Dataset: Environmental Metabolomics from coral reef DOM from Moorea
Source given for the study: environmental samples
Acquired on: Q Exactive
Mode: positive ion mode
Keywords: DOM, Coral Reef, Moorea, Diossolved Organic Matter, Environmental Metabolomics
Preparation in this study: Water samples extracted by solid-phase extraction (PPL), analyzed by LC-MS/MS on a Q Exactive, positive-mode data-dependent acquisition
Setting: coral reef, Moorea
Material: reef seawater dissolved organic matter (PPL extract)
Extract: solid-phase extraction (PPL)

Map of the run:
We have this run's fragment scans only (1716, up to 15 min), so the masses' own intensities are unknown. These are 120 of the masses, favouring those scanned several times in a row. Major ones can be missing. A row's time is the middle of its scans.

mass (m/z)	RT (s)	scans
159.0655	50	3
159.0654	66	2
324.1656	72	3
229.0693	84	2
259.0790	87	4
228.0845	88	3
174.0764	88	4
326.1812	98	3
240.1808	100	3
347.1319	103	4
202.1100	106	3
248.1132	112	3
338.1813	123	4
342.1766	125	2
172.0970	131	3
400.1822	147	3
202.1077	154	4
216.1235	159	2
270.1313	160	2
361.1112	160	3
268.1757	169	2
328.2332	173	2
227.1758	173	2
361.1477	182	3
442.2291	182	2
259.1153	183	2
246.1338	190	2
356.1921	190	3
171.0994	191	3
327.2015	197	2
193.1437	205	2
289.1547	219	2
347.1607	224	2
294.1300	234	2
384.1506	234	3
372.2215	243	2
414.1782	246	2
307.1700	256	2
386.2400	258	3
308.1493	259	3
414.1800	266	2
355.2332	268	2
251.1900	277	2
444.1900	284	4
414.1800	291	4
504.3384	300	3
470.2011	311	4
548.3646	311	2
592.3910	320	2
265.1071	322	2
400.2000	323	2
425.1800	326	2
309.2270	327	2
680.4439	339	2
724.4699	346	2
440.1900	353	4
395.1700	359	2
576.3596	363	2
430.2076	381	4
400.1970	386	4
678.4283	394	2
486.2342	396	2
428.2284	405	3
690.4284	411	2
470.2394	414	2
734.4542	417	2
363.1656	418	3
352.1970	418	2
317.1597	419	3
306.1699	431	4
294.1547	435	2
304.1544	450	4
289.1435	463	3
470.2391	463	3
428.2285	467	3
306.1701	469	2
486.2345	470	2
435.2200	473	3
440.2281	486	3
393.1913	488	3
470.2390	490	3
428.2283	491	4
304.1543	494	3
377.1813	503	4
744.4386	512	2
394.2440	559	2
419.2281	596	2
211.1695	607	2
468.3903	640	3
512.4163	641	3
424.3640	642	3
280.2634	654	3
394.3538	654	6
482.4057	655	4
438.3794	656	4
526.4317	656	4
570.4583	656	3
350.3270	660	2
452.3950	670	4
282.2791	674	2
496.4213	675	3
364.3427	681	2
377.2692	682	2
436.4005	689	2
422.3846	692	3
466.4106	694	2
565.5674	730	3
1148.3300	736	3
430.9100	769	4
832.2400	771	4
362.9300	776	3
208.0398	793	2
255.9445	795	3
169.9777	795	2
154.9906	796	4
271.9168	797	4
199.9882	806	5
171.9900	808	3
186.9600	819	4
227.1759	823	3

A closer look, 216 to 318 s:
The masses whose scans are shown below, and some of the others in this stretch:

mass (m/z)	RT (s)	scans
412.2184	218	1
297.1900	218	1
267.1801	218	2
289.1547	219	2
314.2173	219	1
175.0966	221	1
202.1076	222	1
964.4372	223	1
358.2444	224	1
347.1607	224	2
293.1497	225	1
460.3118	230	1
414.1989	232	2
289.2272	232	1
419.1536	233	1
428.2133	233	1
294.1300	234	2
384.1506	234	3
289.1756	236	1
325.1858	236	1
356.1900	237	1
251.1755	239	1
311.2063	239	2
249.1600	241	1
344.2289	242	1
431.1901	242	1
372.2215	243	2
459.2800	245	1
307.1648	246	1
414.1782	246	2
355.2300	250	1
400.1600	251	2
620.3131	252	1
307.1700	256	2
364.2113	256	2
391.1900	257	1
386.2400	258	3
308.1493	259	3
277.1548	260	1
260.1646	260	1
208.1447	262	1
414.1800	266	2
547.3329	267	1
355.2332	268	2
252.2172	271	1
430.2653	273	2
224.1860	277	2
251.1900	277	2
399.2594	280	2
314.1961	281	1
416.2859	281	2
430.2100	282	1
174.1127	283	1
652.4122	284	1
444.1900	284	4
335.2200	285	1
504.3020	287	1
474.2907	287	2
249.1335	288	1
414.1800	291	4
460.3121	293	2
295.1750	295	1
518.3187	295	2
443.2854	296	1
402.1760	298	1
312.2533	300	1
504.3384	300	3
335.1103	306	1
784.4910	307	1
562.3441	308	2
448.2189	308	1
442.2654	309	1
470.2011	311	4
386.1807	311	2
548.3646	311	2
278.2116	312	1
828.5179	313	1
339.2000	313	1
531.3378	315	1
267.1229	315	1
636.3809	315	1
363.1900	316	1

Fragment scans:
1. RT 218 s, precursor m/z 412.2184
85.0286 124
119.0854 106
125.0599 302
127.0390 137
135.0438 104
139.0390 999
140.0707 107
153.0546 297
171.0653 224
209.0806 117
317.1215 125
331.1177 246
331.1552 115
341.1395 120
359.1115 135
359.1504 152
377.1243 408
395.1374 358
Fragments with one fitting formula: 171.0653 C8H11O4+, 153.0546 C8H9O3+, 139.0390 C7H7O3+, 127.0390 C6H7O3+, 125.0599 C7H9O2+.

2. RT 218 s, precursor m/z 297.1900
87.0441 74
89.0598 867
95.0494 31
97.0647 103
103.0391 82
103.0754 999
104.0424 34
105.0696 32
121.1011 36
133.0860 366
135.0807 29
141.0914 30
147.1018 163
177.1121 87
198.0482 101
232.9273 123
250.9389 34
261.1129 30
Likely formula C13H28O7 ([M+H]+, ion C13H29O7+). Estimated probability 0.97.
Chance of each structure for C13H28O7 [M+H]+: hexaethylene glycol monomethyl ether, COCCOCCOCCOCCOCCOCCO 0.46; other 0.54

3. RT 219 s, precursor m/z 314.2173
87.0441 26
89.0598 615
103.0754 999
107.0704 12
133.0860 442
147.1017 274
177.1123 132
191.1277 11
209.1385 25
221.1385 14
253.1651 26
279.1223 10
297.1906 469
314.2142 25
Comes out with scan 2, and the two masses fit one molecule, C13H28O7, as [M+H]+ there and [M+NH4]+ here. [M+NH4]+ of C13H28O7, probably hexaethylene glycol monomethyl ether, COCCOCCOCCOCCOCCOCCO. Estimated probability 0.80.
Chance of each structure for C13H28O7 [M+NH4]+: hexaethylene glycol monomethyl ether, COCCOCCOCCOCCOCCOCCO 0.80; other 0.20

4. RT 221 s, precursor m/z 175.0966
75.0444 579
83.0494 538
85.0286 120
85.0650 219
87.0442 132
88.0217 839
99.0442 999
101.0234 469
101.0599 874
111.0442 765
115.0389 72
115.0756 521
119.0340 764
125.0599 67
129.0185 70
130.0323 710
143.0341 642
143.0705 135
Ion formula C8H15O4+; adduct and structure open. Estimated probability 1.00.

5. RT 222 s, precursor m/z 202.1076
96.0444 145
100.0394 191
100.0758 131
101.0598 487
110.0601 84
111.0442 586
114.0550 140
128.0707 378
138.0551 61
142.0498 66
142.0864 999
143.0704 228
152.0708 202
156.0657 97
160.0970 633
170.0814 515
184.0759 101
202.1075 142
Ion formula C9H16NO4+; adduct and structure open. Estimated probability 1.00.

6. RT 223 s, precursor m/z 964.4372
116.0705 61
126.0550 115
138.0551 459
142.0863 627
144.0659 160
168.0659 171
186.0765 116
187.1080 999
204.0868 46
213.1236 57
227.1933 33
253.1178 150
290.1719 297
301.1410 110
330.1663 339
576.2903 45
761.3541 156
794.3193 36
Likely formula C40H65N7O20 ([M+H]+, ion C40H66N7O20+). Estimated probability 0.91.

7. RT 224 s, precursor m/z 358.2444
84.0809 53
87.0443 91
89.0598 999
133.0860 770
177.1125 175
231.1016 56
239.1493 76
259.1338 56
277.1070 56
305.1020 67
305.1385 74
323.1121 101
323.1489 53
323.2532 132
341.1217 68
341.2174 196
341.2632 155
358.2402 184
Likely formula C15H32O8 ([M+NH4]+, ion C15H36NO8+). Estimated probability 0.96. Class: Organooxygen compounds.
Chance of each structure for C15H32O8 [M+NH4]+: COCCOCCOCCOCCOCCOCCOCCO 0.08; OCCCOCCOCCOCCOCCOCCOCCO 0.05; other 0.87

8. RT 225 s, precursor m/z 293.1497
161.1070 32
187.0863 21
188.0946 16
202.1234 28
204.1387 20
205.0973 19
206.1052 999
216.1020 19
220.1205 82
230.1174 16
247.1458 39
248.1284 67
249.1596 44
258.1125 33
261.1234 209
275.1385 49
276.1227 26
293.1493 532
Likely formula C15H20N2O4 ([M+H]+, ion C15H21N2O4+). Estimated probability 0.88.

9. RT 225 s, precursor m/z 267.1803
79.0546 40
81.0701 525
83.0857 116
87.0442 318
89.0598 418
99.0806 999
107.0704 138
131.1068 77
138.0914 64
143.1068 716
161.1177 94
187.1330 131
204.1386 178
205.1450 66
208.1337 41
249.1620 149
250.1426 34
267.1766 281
Likely formula C12H26O6 ([M+H]+, ion C12H27O6+). Estimated probability 0.99. Class: Organooxygen compounds.

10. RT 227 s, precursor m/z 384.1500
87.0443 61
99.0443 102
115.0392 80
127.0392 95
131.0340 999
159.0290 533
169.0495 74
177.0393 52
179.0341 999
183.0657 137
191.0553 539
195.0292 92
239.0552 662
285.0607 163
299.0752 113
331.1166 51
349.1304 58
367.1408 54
Likely formula C14H22O11 ([M+NH4]+, ion C14H26NO11+). Estimated probability 0.93.

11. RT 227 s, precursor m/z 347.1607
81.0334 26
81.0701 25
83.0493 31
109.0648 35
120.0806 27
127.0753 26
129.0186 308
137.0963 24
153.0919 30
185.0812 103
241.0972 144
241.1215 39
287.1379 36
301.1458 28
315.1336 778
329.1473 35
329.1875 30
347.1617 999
Best ion formula, uncertain: C18H23N2O5+. Estimated probability 0.72.

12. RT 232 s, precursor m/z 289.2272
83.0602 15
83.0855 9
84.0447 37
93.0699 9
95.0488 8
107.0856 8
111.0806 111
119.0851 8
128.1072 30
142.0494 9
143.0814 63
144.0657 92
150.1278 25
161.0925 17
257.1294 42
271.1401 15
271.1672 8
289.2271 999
Fragments with one fitting formula: 150.1278 C10H16N+, 128.1072 C7H14NO+, 111.0806 C7H11O+, 84.0447 C4H6NO+, 83.0602 C4H7N2+. Commonly read as 84.0447 (glutamate or glutamine fragment), though other structures fit.

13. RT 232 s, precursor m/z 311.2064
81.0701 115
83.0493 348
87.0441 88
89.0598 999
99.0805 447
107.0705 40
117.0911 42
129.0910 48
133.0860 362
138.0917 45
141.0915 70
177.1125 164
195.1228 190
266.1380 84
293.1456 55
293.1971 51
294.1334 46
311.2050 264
Best ion formula, uncertain: C14H31O7+. Estimated probability 0.56.

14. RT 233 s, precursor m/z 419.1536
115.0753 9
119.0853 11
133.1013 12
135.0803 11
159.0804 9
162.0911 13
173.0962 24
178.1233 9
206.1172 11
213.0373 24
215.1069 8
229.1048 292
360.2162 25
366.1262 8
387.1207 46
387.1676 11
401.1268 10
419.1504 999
Likely formula C16H28O11 ([M+Na]+, ion C16H28NaO11+). Another ion of the same compound would help confirm this. Estimated probability 0.76.

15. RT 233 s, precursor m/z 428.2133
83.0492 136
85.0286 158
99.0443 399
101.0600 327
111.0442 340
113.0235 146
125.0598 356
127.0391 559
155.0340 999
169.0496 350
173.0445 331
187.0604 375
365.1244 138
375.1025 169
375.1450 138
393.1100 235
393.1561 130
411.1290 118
Likely formula C17H30O11 ([M+NH4]+, ion C17H34NO11+). Estimated probability 0.99. Class: Organooxygen compounds.

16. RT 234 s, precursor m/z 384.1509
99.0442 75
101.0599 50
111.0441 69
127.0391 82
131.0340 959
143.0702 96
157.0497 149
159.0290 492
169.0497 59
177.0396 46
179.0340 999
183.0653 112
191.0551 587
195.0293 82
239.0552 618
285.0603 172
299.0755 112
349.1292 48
Likely formula C14H22O11 ([M+NH4]+, ion C14H26NO11+). Estimated probability 0.93.

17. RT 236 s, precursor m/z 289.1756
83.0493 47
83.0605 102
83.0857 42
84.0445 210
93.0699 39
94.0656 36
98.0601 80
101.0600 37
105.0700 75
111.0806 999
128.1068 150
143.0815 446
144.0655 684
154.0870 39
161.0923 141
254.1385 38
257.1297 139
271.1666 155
Likely formula C13H24N2O5 ([M+H]+, ion C13H25N2O5+). Estimated probability 0.91.

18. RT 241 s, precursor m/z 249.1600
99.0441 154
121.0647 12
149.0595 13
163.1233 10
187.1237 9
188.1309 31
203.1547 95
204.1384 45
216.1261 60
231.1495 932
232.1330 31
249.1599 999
Likely formula C14H20N2O2 ([M+H]+, ion C14H21N2O2+). Estimated probability 0.74.

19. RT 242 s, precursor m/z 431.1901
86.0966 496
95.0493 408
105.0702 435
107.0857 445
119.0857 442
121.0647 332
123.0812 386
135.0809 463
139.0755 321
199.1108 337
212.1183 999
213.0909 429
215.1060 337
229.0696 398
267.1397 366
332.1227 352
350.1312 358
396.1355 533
Fragments with one fitting formula: 135.0809 C9H11O+, 119.0857 C9H11+, 107.0857 C8H11+, 105.0702 C8H9+, 86.0966 C5H12N+. Commonly read as 86.0966 (leucine or isoleucine immonium), though other structures fit.

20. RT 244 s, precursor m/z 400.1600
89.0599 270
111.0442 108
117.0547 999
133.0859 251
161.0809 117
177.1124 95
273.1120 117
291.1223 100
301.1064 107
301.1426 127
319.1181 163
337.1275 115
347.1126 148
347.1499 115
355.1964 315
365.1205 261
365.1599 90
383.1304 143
Likely formula C18H22O9 ([M+NH4]+, ion C18H26NO9+). Estimated probability 0.95.

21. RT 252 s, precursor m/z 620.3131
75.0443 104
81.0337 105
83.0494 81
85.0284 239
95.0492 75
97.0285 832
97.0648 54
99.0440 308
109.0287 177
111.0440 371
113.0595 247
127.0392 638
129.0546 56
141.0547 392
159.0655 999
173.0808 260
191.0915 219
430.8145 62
Candidate ion formulas, none certain: C38H42N3O5+ 0.08. Fragments with one fitting formula: 159.0655 C7H11O4+, 141.0547 C7H9O3+, 127.0392 C6H7O3+, 111.0440 C6H7O2+, 97.0285 C5H5O2+.

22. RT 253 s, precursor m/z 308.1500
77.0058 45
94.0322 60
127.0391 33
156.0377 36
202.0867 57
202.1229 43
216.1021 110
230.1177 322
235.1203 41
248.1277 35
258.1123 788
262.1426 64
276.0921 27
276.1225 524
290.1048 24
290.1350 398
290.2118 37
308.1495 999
Likely formula C16H21NO5 ([M+H]+, ion C16H22NO5+). Estimated probability 0.92.

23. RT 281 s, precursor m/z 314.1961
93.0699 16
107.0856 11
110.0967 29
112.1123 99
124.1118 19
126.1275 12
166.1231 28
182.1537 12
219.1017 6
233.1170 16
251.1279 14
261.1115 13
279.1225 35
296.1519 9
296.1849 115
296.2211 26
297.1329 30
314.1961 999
Best ion formula, uncertain: C16H28NO5+. Estimated probability 0.53.

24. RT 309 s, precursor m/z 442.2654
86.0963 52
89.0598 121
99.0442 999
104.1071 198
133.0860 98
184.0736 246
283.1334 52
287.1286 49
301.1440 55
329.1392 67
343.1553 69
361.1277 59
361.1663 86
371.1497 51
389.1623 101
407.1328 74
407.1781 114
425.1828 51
Tentatively C=CC(=O)OCCOCCOCCOCCOCCOCCOCCOCCO or a related isomer (C19H36O10, [M+NH4]+). Estimated probability 0.51.
Chance of each structure for C19H36O10 [M+NH4]+: C=CC(=O)OCCOCCOCCOCCOCCOCCOCCOCCO 0.33; other 0.67

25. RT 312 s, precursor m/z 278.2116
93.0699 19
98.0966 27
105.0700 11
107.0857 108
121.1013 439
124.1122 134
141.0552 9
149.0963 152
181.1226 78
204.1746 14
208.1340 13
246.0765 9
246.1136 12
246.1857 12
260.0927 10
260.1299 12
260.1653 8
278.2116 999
Ion formula C17H28NO2+; adduct and structure open. Estimated probability 0.99.

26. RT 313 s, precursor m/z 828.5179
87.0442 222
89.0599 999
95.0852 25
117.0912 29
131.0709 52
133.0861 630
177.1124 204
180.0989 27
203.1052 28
Tentatively OCCOCCOCCOCCOCCOCCOCCOCCOCCOCCOCCOCCOCCOCCOCCOCCOCCOCCO (C36H74O19, [M+NH4]+). Estimated probability 0.70. Class: Organooxygen compounds.
Chance of each structure for C36H74O19 [M+NH4]+: OCCOCCOCCOCCOCCOCCOCCOCCOCCOCCOCCOCCOCCOCCOCCOCCOCCOCCO 0.70; other 0.30

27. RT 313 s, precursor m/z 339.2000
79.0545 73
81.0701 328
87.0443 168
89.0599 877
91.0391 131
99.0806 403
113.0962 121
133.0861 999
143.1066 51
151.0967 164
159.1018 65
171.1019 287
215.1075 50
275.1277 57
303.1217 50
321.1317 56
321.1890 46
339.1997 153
Likely formula C15H30O8 ([M+H]+, ion C15H31O8+). Estimated probability 0.87.

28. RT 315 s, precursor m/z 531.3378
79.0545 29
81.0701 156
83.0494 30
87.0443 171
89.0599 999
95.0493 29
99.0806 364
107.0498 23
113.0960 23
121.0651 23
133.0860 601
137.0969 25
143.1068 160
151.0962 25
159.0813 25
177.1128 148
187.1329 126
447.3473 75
Likely formula C24H50O12 ([M+H]+, ion C24H51O12+). Estimated probability 0.77. Class: Organooxygen compounds.
Chance of each structure for C24H50O12 [M+H]+: CCC(COCCOCCOCCO)(COCCOCCOCCO)COCCOCCOCCO 0.12; OCCOCCOCCOCCOCCOCCCCC(O)COCCOCCOCCOCCO (in silico) 0.05; other 0.83

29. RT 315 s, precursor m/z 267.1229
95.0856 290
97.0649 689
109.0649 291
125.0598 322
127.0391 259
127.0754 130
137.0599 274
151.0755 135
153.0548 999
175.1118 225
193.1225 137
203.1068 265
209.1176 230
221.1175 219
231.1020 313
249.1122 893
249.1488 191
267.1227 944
Ion formula C14H19O5+; adduct and structure open. Estimated probability 1.00.

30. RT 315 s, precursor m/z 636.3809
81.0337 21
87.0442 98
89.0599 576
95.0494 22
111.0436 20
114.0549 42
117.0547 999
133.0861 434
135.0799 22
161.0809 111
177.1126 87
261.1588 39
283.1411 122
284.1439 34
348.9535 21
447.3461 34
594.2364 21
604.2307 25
[M+NH4]+ of C27H54O15, probably COC(=O)COCCOCCOCCOCCOCCOCCOCCOCCOCCOCCOCCOCCO. Estimated probability 0.72. Class: Carboxylic acids and derivatives.
Chance of each structure for C27H54O15 [M+NH4]+: COC(=O)COCCOCCOCCOCCOCCOCCOCCOCCOCCOCCOCCOCCO 0.72; O=C(O)CCOCCOCCOCCOCCOCCOCCOCCOCCOCCOCCOCCOCCO 0.06; other 0.22

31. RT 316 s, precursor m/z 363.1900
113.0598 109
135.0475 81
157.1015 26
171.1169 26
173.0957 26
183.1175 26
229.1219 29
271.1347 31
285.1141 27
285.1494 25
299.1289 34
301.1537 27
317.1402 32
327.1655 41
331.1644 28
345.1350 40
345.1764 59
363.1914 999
Reads as calcium adduct ion (CaC13H34NO6Na+). A better scan would help confirm this. Estimated probability 0.70.

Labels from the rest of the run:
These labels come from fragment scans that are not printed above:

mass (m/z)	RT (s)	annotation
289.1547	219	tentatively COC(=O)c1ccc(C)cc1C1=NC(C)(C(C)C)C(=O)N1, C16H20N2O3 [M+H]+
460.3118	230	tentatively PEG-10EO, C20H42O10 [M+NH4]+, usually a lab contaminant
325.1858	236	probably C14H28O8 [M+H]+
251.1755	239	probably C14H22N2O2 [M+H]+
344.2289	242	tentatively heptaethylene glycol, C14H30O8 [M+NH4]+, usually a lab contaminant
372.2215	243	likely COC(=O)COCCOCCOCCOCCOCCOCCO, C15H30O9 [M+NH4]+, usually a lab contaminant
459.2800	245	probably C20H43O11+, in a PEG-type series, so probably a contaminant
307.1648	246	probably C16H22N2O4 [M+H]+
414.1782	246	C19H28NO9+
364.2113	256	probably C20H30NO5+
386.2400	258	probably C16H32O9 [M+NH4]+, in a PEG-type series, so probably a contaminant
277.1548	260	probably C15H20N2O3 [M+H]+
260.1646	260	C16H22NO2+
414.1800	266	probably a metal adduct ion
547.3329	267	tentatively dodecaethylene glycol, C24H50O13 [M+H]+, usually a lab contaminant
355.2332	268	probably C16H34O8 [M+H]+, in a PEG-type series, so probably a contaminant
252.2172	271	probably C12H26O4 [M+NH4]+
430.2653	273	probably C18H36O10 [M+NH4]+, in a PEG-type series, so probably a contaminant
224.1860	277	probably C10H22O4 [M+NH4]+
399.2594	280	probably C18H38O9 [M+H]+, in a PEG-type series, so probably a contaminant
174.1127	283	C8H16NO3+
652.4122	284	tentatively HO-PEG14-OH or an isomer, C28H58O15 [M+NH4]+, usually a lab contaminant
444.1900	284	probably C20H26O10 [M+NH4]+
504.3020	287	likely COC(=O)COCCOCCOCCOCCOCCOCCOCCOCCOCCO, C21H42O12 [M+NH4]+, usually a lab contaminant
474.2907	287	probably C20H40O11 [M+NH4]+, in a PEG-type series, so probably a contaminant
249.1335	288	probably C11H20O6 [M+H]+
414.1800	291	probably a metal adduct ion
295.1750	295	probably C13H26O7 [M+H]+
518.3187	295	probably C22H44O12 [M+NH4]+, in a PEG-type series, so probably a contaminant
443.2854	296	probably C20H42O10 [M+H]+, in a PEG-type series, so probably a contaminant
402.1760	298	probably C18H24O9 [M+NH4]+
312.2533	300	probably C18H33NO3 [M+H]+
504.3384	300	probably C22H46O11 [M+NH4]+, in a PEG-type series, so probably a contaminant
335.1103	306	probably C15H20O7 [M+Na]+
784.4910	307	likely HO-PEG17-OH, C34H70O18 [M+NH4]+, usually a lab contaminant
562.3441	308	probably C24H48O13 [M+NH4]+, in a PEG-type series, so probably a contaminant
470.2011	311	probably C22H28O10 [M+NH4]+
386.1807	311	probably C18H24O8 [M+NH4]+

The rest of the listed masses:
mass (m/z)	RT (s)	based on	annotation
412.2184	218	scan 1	not assigned
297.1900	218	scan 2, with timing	probably [M+H]+ of the molecule that gives 314.2173 (likely hexaethylene glycol monomethyl ether), usually a lab contaminant
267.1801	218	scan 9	probably C12H26O6 [M+H]+, in a PEG-type series, so probably a contaminant
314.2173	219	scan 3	likely hexaethylene glycol monomethyl ether, C13H28O7 [M+NH4]+, usually a lab contaminant
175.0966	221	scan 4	C8H15O4+
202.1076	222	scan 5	C9H16NO4+
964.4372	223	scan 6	probably C40H65N7O20 [M+H]+
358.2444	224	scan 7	probably C15H32O8 [M+NH4]+
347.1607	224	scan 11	tentatively C18H23N2O5+
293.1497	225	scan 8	probably C15H20N2O4 [M+H]+
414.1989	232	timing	probably [M+NH4]+ of the molecule that gives 419.1536 (C16H28O11)
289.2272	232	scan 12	not assigned
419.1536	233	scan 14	probably C16H28O11 [M+Na]+
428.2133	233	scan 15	probably C17H30O11 [M+NH4]+
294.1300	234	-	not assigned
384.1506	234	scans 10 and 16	probably C14H22O11 [M+NH4]+
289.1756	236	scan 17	probably C13H24N2O5 [M+H]+
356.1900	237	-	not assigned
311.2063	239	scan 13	tentatively C14H31O7+, in a PEG-type series, so probably a contaminant
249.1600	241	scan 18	probably C14H20N2O2 [M+H]+
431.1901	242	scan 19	not assigned
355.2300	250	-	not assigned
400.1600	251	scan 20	probably C18H22O9 [M+NH4]+
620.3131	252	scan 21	not assigned
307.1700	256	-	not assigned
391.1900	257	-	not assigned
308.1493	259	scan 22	probably C16H21NO5 [M+H]+
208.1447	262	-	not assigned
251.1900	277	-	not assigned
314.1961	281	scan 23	tentatively C16H28NO5+
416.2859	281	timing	probably [M+NH4]+ of the molecule that gives 399.2594 (C18H38O9), in a PEG-type series, so probably a contaminant
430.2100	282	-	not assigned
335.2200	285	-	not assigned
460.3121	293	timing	probably [M+NH4]+ of the molecule that gives 443.2854 (C20H42O10), in a PEG-type series, so probably a contaminant
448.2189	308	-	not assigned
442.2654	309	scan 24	tentatively C=CC(=O)OCCOCCOCCOCCOCCOCCOCCOCCO or an isomer, C19H36O10 [M+NH4]+, usually a lab contaminant
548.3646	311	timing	probably [M+NH4]+ of the molecule that gives 531.3378 (C24H50O12), in a PEG-type series, so probably a contaminant
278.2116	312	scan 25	C17H28NO2+
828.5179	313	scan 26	tentatively OCCOCCOCCOCCOCCOCCOCCOCCOCCOCCOCCOCCOCCOCCOCCOCCOCCOCCO, C36H74O19 [M+NH4]+, usually a lab contaminant
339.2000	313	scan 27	probably C15H30O8 [M+H]+
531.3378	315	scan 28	probably C24H50O12 [M+H]+, in a PEG-type series, so probably a contaminant
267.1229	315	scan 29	C14H19O5+
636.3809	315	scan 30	likely COC(=O)COCCOCCOCCOCCOCCOCCOCCOCCOCCOCCOCCOCCO, C27H54O15 [M+NH4]+, usually a lab contaminant
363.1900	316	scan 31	probably a calcium adduct ion

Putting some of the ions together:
- At 219 s, 2 masses probably come from one molecule, likely hexaethylene glycol monomethyl ether (C13H28O7), usually a lab contaminant: 314.2173 [M+NH4]+ and 297.1900 [M+H]+.
- At 233 s, 2 masses probably come from one molecule, C16H28O11: 419.1536 [M+Na]+ and 414.1989 [M+NH4]+.
- At 280 s, 2 masses probably come from one molecule, C18H38O9, in a PEG-type series, so probably a contaminant: 399.2594 [M+H]+ and 416.2859 [M+NH4]+.
- At 296 s, 2 masses probably come from one molecule, C20H42O10, in a PEG-type series, so probably a contaminant: 443.2854 [M+H]+ and 460.3121 [M+NH4]+.
- At 315 s, 2 masses probably come from one molecule, C24H50O12, in a PEG-type series, so probably a contaminant: 531.3378 [M+H]+ and 548.3646 [M+NH4]+.